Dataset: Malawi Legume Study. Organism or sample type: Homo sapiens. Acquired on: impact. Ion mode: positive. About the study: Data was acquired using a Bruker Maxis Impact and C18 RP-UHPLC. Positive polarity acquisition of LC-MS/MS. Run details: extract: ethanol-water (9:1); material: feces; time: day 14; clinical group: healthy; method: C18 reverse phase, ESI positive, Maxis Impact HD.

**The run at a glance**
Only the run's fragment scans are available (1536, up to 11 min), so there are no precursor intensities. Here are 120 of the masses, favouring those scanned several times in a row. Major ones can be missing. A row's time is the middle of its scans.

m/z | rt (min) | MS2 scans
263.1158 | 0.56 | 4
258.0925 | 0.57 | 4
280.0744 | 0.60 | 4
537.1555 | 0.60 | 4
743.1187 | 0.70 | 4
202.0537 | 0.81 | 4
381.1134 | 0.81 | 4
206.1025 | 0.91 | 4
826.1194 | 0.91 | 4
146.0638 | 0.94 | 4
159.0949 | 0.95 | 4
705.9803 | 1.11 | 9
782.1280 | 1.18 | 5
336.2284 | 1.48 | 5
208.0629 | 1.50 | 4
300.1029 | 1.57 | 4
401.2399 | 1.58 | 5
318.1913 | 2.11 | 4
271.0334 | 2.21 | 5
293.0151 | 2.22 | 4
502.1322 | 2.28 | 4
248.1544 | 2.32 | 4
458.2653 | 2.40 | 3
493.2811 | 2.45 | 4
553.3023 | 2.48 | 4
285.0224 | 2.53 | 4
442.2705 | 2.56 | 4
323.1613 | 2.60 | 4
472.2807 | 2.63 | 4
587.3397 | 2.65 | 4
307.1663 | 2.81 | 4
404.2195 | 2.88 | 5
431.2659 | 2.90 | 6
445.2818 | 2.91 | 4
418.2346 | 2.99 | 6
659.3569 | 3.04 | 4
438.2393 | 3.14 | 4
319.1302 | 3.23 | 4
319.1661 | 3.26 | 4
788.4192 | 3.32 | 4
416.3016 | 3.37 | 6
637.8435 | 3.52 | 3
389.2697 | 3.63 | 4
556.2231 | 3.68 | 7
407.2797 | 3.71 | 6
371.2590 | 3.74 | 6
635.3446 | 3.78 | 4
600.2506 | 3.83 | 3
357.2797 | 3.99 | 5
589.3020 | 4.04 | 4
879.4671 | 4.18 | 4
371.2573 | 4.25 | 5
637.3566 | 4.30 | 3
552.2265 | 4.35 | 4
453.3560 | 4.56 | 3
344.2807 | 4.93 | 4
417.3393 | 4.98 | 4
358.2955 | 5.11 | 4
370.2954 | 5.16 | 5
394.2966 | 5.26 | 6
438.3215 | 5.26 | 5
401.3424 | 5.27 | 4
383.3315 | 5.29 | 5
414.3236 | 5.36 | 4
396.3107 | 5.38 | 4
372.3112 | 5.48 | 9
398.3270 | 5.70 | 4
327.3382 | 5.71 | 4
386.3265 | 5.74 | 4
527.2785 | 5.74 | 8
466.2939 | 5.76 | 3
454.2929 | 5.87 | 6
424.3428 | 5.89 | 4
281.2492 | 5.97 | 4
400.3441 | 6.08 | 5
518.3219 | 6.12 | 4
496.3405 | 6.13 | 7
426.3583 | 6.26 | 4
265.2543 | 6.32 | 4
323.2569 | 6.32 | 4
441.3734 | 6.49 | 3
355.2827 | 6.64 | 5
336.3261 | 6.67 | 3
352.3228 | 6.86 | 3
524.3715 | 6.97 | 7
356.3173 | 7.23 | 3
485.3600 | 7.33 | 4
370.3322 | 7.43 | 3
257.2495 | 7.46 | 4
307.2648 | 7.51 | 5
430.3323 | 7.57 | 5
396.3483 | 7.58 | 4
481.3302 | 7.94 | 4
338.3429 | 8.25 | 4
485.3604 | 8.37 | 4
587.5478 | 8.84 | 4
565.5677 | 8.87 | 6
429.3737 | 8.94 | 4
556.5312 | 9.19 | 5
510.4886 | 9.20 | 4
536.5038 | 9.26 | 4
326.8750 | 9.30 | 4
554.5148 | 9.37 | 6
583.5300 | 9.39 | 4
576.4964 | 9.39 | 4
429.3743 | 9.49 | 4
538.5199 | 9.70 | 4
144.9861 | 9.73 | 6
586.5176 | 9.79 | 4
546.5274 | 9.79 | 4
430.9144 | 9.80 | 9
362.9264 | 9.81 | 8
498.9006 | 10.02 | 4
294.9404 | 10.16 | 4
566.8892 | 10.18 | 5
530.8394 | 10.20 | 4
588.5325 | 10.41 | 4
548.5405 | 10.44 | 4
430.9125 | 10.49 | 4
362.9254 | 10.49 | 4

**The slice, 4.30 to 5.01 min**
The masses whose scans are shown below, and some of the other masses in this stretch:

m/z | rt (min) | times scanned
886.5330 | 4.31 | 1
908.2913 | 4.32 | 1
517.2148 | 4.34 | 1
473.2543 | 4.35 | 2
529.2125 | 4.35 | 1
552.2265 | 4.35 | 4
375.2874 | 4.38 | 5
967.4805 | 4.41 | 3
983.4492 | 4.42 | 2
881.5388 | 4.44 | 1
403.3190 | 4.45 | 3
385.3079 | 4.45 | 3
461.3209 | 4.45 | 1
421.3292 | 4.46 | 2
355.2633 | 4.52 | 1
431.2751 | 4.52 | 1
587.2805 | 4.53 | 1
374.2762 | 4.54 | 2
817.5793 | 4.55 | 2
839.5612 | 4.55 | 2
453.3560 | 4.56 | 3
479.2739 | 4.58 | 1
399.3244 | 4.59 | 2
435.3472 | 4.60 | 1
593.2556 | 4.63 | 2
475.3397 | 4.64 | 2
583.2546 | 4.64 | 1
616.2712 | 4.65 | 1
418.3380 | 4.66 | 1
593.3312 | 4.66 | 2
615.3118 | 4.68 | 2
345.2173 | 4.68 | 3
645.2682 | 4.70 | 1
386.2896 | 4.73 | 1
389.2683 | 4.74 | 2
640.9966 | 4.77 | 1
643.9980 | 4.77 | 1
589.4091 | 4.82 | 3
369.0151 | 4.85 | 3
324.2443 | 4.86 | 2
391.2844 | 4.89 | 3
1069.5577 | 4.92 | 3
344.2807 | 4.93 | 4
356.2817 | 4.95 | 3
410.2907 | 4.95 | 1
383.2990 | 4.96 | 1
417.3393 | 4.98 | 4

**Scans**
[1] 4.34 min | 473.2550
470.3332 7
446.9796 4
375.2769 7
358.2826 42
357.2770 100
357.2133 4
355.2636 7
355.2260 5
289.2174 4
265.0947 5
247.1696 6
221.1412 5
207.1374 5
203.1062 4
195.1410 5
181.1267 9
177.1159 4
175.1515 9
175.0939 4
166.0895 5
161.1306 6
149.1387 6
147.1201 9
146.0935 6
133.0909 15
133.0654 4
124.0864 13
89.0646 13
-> The ion is C24H41O7S+. Some main peaks are unassigned, so the spectrum may be mixed.

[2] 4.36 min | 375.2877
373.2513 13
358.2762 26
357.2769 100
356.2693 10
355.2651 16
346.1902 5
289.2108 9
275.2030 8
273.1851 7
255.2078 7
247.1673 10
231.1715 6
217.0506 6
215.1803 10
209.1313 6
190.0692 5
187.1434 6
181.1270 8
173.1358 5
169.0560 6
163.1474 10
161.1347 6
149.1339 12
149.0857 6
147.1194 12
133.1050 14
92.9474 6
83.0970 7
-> Ion formula probably C24H39O3+. Class: Steroids and steroid derivatives.
Annotated peaks: 149.1339 = C11H17+ | 163.1474 = C12H19+ | 215.1803 = C16H23+ | 273.1851 = C18H25O2+ | 357.2769 = C24H37O2+

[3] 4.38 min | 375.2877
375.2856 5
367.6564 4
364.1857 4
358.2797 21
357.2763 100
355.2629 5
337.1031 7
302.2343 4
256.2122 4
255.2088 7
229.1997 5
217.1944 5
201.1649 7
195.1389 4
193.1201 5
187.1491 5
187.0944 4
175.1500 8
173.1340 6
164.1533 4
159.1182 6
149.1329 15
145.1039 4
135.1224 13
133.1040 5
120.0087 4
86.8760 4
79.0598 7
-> Ion formula probably C24H39O3+. Class: Steroids and steroid derivatives.
Annotated peaks: 149.1329 = C11H17+ | 173.1340 = C13H17+ | 187.1491 = C14H19+ | 195.1389 = C12H19O2+ | 201.1649 = C15H21+ | 217.1944 = C16H25+ | 357.2763 = C24H37O2+ | 375.2856 = C24H39O3+ (precursor)

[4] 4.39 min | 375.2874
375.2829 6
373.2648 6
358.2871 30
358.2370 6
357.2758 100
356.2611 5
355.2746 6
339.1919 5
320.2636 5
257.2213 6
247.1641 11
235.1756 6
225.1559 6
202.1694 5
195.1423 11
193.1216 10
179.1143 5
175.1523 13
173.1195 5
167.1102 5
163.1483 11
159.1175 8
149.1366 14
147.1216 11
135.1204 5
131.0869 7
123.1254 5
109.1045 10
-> Ion formula probably C24H39O3+.

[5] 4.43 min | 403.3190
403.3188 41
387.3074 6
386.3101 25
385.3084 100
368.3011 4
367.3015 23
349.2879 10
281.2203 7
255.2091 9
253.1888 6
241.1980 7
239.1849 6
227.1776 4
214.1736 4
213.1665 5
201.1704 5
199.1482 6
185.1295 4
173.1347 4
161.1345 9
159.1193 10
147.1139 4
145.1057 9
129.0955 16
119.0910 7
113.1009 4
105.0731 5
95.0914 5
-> The ion is C26H43O3+. This scan alone may not settle the call.
Annotated peaks: 199.1482 = C15H19+ | 255.2091 = C19H27+ | 349.2879 = C26H37+ | 367.3015 = C26H39O+ | 385.3084 = C26H41O2+ | 403.3188 = C26H43O3+ (precursor)

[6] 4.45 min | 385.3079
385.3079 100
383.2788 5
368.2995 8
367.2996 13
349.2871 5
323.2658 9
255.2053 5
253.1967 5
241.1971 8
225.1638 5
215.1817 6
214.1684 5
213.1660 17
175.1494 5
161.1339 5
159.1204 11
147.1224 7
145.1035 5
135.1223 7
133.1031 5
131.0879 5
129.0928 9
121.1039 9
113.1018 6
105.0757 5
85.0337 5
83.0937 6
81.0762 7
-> Ion formula probably C26H41O2+. This scan alone may not settle the call.

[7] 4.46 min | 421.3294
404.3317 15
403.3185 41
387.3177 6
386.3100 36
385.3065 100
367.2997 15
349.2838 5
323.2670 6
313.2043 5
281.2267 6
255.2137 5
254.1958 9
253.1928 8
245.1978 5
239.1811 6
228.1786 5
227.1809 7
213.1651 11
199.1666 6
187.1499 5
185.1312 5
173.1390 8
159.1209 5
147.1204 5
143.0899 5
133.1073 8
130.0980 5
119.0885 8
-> The ion is C26H45O4+. This scan alone may not settle the call.

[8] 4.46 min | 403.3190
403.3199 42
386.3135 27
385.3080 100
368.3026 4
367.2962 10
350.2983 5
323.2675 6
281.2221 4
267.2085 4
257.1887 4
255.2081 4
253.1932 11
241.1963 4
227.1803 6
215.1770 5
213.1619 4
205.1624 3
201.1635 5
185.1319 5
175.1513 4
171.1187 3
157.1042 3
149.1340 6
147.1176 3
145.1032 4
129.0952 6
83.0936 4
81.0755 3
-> Likely formula C26H42O3 ([M+H]+, ion C26H43O3+). This scan alone may not settle the call.
Annotated peaks: 185.1319 = C14H17+ | 201.1635 = C15H21+ | 227.1803 = C17H23+ | 257.1887 = C18H25O+ | 385.3080 = C26H41O2+ | 403.3199 = C26H43O3+ (precursor)

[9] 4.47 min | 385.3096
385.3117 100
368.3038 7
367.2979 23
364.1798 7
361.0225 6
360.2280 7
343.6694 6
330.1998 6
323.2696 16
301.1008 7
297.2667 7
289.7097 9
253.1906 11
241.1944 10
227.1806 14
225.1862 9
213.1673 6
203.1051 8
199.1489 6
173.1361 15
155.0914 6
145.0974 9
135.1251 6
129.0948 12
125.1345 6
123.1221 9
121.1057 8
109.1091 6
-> Elutes with scan 8, and the two masses fit one molecule, C26H42O3, as [M+H]+ there and [M+H-H2O]+ here. That would make the ion C26H41O2+.

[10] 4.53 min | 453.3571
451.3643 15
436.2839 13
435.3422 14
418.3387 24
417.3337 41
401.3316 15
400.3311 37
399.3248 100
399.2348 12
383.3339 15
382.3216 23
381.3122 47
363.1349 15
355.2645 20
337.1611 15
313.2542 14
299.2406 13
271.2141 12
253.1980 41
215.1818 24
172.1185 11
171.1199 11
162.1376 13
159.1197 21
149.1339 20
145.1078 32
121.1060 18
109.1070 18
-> The ion is C27H49O5+. Some main peaks are unassigned, so the spectrum may be mixed.

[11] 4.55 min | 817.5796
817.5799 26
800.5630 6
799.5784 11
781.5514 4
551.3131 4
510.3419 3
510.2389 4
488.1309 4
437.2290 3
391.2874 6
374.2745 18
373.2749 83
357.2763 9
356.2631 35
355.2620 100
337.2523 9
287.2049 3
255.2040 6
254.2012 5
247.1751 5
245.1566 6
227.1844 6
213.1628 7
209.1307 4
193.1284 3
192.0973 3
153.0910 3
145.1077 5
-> Ion formula probably C48H81O10+.
Annotated peaks: 213.1628 = C16H21+ | 337.2523 = C24H33O+ | 355.2620 = C24H35O2+ | 357.2763 = C24H37O2+ | 373.2749 = C24H37O3+ | 391.2874 = C24H39O4+ | 799.5784 = C48H79O9+ | 817.5799 = C48H81O10+ (precursor)

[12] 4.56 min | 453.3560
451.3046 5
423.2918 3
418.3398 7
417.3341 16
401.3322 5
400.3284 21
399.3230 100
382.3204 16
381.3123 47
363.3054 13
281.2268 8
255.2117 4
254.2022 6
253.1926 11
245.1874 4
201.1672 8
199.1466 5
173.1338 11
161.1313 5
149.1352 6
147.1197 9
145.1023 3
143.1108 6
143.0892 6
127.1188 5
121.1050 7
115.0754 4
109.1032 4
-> The ion is C27H49O5+. Class: Steroids and steroid derivatives. This scan alone may not settle the call.
Annotated peaks: 161.1313 = C12H17+ | 173.1338 = C13H17+ | 363.3054 = C27H39+ | 399.3230 = C27H43O2+ | 417.3341 = C27H45O3+
Possible structures for C27H48O5 [M+H]+ (probability): 5b-Cholestane-3a,7a,12a,23R,25-pentol, CC(CC(O)CC(C)(C)O)C1CCC2C3C(O)CC4CC(O)CCC4(C)C3CC(O)C12C: 12% | CC(CO)CC(O)CC(C)C1CCC2C3C(O)CC4CC(O)CCC4(C)C3CC(O)C12C: 3% | not listed: 85%

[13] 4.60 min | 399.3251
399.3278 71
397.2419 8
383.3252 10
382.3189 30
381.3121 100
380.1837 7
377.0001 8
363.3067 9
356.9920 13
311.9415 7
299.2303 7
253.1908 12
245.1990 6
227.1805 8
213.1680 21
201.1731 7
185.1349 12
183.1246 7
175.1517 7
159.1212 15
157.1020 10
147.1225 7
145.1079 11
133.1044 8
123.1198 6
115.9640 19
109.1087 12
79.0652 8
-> Ion formula probably C27H43O2+.

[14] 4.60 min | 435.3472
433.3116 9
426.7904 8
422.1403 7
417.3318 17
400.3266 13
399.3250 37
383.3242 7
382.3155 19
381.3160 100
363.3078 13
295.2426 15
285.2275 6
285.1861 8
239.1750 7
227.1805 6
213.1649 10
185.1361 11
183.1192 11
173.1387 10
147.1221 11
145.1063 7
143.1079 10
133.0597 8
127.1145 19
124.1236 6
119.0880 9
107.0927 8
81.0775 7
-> The ion is C27H47O4+. Class: Steroids and steroid derivatives.
Annotated peaks: 143.1079 = C8H15O2+ | 213.1649 = C16H21+ | 227.1805 = C17H23+ | 363.3078 = C27H39+ | 381.3160 = C27H41O+ | 399.3250 = C27H43O2+

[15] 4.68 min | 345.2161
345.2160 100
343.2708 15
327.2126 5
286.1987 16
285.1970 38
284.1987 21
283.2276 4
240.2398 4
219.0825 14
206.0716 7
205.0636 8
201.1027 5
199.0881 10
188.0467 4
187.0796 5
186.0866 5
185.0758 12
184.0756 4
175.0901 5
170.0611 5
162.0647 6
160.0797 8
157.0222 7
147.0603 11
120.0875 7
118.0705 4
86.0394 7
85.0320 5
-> Ion formula probably C20H29N2O3+. This scan alone may not settle the call.

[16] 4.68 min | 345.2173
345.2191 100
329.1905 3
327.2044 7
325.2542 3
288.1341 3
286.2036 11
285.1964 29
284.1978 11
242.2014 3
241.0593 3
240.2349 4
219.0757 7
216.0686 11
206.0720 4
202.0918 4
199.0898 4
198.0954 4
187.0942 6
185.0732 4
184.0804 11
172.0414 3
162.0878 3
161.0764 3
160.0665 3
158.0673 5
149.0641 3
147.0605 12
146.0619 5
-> Ion formula probably C20H29N2O3+.

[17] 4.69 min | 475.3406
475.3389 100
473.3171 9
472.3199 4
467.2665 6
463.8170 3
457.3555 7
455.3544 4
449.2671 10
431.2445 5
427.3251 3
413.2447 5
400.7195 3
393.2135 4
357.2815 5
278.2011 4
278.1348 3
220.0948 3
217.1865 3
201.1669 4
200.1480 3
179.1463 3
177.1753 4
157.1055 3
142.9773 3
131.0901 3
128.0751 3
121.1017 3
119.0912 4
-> Ion formula probably C29H47O5+. This scan alone may not settle the call.

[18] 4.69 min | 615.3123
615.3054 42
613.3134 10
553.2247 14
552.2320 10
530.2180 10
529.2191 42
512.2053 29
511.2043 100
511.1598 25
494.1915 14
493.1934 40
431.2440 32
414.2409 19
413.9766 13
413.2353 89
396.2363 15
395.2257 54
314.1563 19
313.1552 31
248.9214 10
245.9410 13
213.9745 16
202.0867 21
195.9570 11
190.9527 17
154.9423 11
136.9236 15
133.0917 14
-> Ion formula probably C33H44N4NaO6+. This scan alone may not settle the call.
Annotated peaks: 202.0867 = C12H12NO2+
Possible structures for C33H44N4O6 [M+Na]+ (probability): Urobilinogen, CCC1=C(C)C(Cc2[nH]c(Cc3[nH]c(CC4NC(=O)C(C)=C4CC)c(C)c3CCC(=O)O)c(CCC(=O)O)c2C)NC1=O: 29% | not listed: 71%

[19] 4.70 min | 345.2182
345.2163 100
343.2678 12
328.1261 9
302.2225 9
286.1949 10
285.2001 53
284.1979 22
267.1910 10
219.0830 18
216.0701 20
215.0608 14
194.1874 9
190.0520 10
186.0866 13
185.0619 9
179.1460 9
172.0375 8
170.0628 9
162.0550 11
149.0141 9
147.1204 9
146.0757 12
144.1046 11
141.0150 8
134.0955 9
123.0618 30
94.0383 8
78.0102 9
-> The ion is C20H29N2O3+. This scan alone may not settle the call. Some main peaks are unassigned, so the spectrum may be mixed.

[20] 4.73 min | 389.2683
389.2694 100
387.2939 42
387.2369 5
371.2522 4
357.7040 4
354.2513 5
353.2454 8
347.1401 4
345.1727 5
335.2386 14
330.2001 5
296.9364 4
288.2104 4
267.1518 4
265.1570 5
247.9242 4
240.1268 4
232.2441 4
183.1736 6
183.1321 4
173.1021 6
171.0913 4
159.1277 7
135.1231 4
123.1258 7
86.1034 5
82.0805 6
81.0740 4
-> Ion formula probably C24H37O4+.

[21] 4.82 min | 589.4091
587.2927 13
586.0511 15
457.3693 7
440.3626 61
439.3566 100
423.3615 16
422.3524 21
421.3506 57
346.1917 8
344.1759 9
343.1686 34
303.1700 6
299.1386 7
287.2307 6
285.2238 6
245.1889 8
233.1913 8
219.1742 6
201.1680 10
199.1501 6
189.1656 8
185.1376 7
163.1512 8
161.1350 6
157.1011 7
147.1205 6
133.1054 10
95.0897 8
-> Likely formula C35H56O7 ([M+H]+, ion C35H57O7+).
Annotated peaks: 157.1011 = C12H13+ | 219.1742 = C15H23O+ | 233.1913 = C16H25O+ | 245.1889 = C17H25O+ | 421.3506 = C23H49O6+ | 423.3615 = C30H47O+ | 439.3566 = C30H47O2+ | 457.3693 = C30H49O3+

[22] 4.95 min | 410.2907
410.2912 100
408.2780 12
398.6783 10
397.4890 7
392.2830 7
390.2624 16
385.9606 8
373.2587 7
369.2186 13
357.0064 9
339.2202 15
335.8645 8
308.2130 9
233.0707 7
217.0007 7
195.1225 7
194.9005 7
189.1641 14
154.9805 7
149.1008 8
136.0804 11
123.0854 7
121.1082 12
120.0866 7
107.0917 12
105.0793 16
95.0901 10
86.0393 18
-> Ion formula probably C23H40NO5+. This scan alone may not settle the call.

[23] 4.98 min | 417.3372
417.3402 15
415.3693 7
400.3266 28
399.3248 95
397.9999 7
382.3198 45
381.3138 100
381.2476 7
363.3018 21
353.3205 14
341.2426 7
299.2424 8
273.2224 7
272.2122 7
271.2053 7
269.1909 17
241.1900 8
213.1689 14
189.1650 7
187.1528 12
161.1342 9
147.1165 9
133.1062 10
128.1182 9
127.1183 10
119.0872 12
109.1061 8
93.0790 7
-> The ion is C27H45O3+. Class: Steroids and steroid derivatives.
Annotated peaks: 147.1165 = C11H15+ | 189.1650 = C14H21+ | 271.2053 = C19H27O+ | 273.2224 = C19H29O+ | 353.3205 = C26H41+ | 381.3138 = C27H41O+ | 399.3248 = C27H43O2+ | 417.3402 = C27H45O3+ (precursor)
Possible structures for C27H44O3 [M+H]+ (probability): Secalciferol, C=C1CCC(O)CC1=CC=C1CCCC2(C)C1CCC2C(C)CCC(O)C(C)(C)O: 25% | epoxy-7alpha-hydroxycholesterol, CC(CCC1OC1(C)C)C1CCC2C3C(O)C=C4CC(O)CCC4(C)C3CCC12C: 19% | Calcitriol, C=C1C(=CC=C2CCCC3(C)C2CCC3C(C)CCCC(C)(C)O)CC(O)CC1O: 18% | Tacalcitol, C=C1C(=CC=C2CCCC3(C)C2CCC3C(C)CCC(O)C(C)C)CC(O)CC1O: 10% | not listed: 28%

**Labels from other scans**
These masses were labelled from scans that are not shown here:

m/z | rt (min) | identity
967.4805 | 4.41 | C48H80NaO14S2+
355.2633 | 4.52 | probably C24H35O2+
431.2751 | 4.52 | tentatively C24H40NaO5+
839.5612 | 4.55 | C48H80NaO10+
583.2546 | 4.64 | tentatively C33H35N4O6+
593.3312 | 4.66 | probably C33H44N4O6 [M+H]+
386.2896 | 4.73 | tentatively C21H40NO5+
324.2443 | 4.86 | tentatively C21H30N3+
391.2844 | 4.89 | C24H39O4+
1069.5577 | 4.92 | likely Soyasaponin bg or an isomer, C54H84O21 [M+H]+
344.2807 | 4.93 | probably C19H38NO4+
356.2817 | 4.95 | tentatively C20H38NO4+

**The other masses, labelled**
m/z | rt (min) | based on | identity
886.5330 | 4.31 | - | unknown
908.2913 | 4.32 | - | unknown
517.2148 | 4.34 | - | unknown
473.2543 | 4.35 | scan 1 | probably C24H41O7S+ (the spectrum may be mixed)
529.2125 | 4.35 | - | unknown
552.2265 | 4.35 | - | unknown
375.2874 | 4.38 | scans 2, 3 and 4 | tentatively C24H39O3+
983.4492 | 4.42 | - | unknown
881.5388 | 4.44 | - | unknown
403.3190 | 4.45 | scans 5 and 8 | probably C26H42O3 [M+H]+
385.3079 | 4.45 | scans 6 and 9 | tentatively C26H41O2+
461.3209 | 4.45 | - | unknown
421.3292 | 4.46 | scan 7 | probably C26H45O4+
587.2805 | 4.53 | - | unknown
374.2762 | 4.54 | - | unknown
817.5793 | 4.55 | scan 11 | tentatively C48H81O10+
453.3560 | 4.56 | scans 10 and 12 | probably C27H49O5+ (the spectrum may be mixed)
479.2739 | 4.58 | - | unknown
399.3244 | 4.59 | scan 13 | tentatively C27H43O2+
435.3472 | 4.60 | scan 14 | C27H47O4+
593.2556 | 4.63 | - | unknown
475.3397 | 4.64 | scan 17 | tentatively C29H47O5+
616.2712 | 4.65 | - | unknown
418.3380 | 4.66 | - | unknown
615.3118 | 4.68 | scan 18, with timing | probably [M+Na]+ of the molecule that gives 593.3312 (C33H44N4O6)
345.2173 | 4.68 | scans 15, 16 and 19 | tentatively C20H29N2O3+
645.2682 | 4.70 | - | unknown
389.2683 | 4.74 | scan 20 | tentatively C24H37O4+
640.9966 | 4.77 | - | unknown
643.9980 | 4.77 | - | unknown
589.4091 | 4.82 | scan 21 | probably C35H56O7 [M+H]+
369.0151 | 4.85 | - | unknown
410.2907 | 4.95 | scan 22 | tentatively C23H40NO5+
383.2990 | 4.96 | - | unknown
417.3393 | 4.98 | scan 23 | C27H45O3+

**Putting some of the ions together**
- At 4.66 min, 2 masses probably come from one molecule, C33H44N4O6: 593.3312 [M+H]+ and 615.3118 [M+Na]+.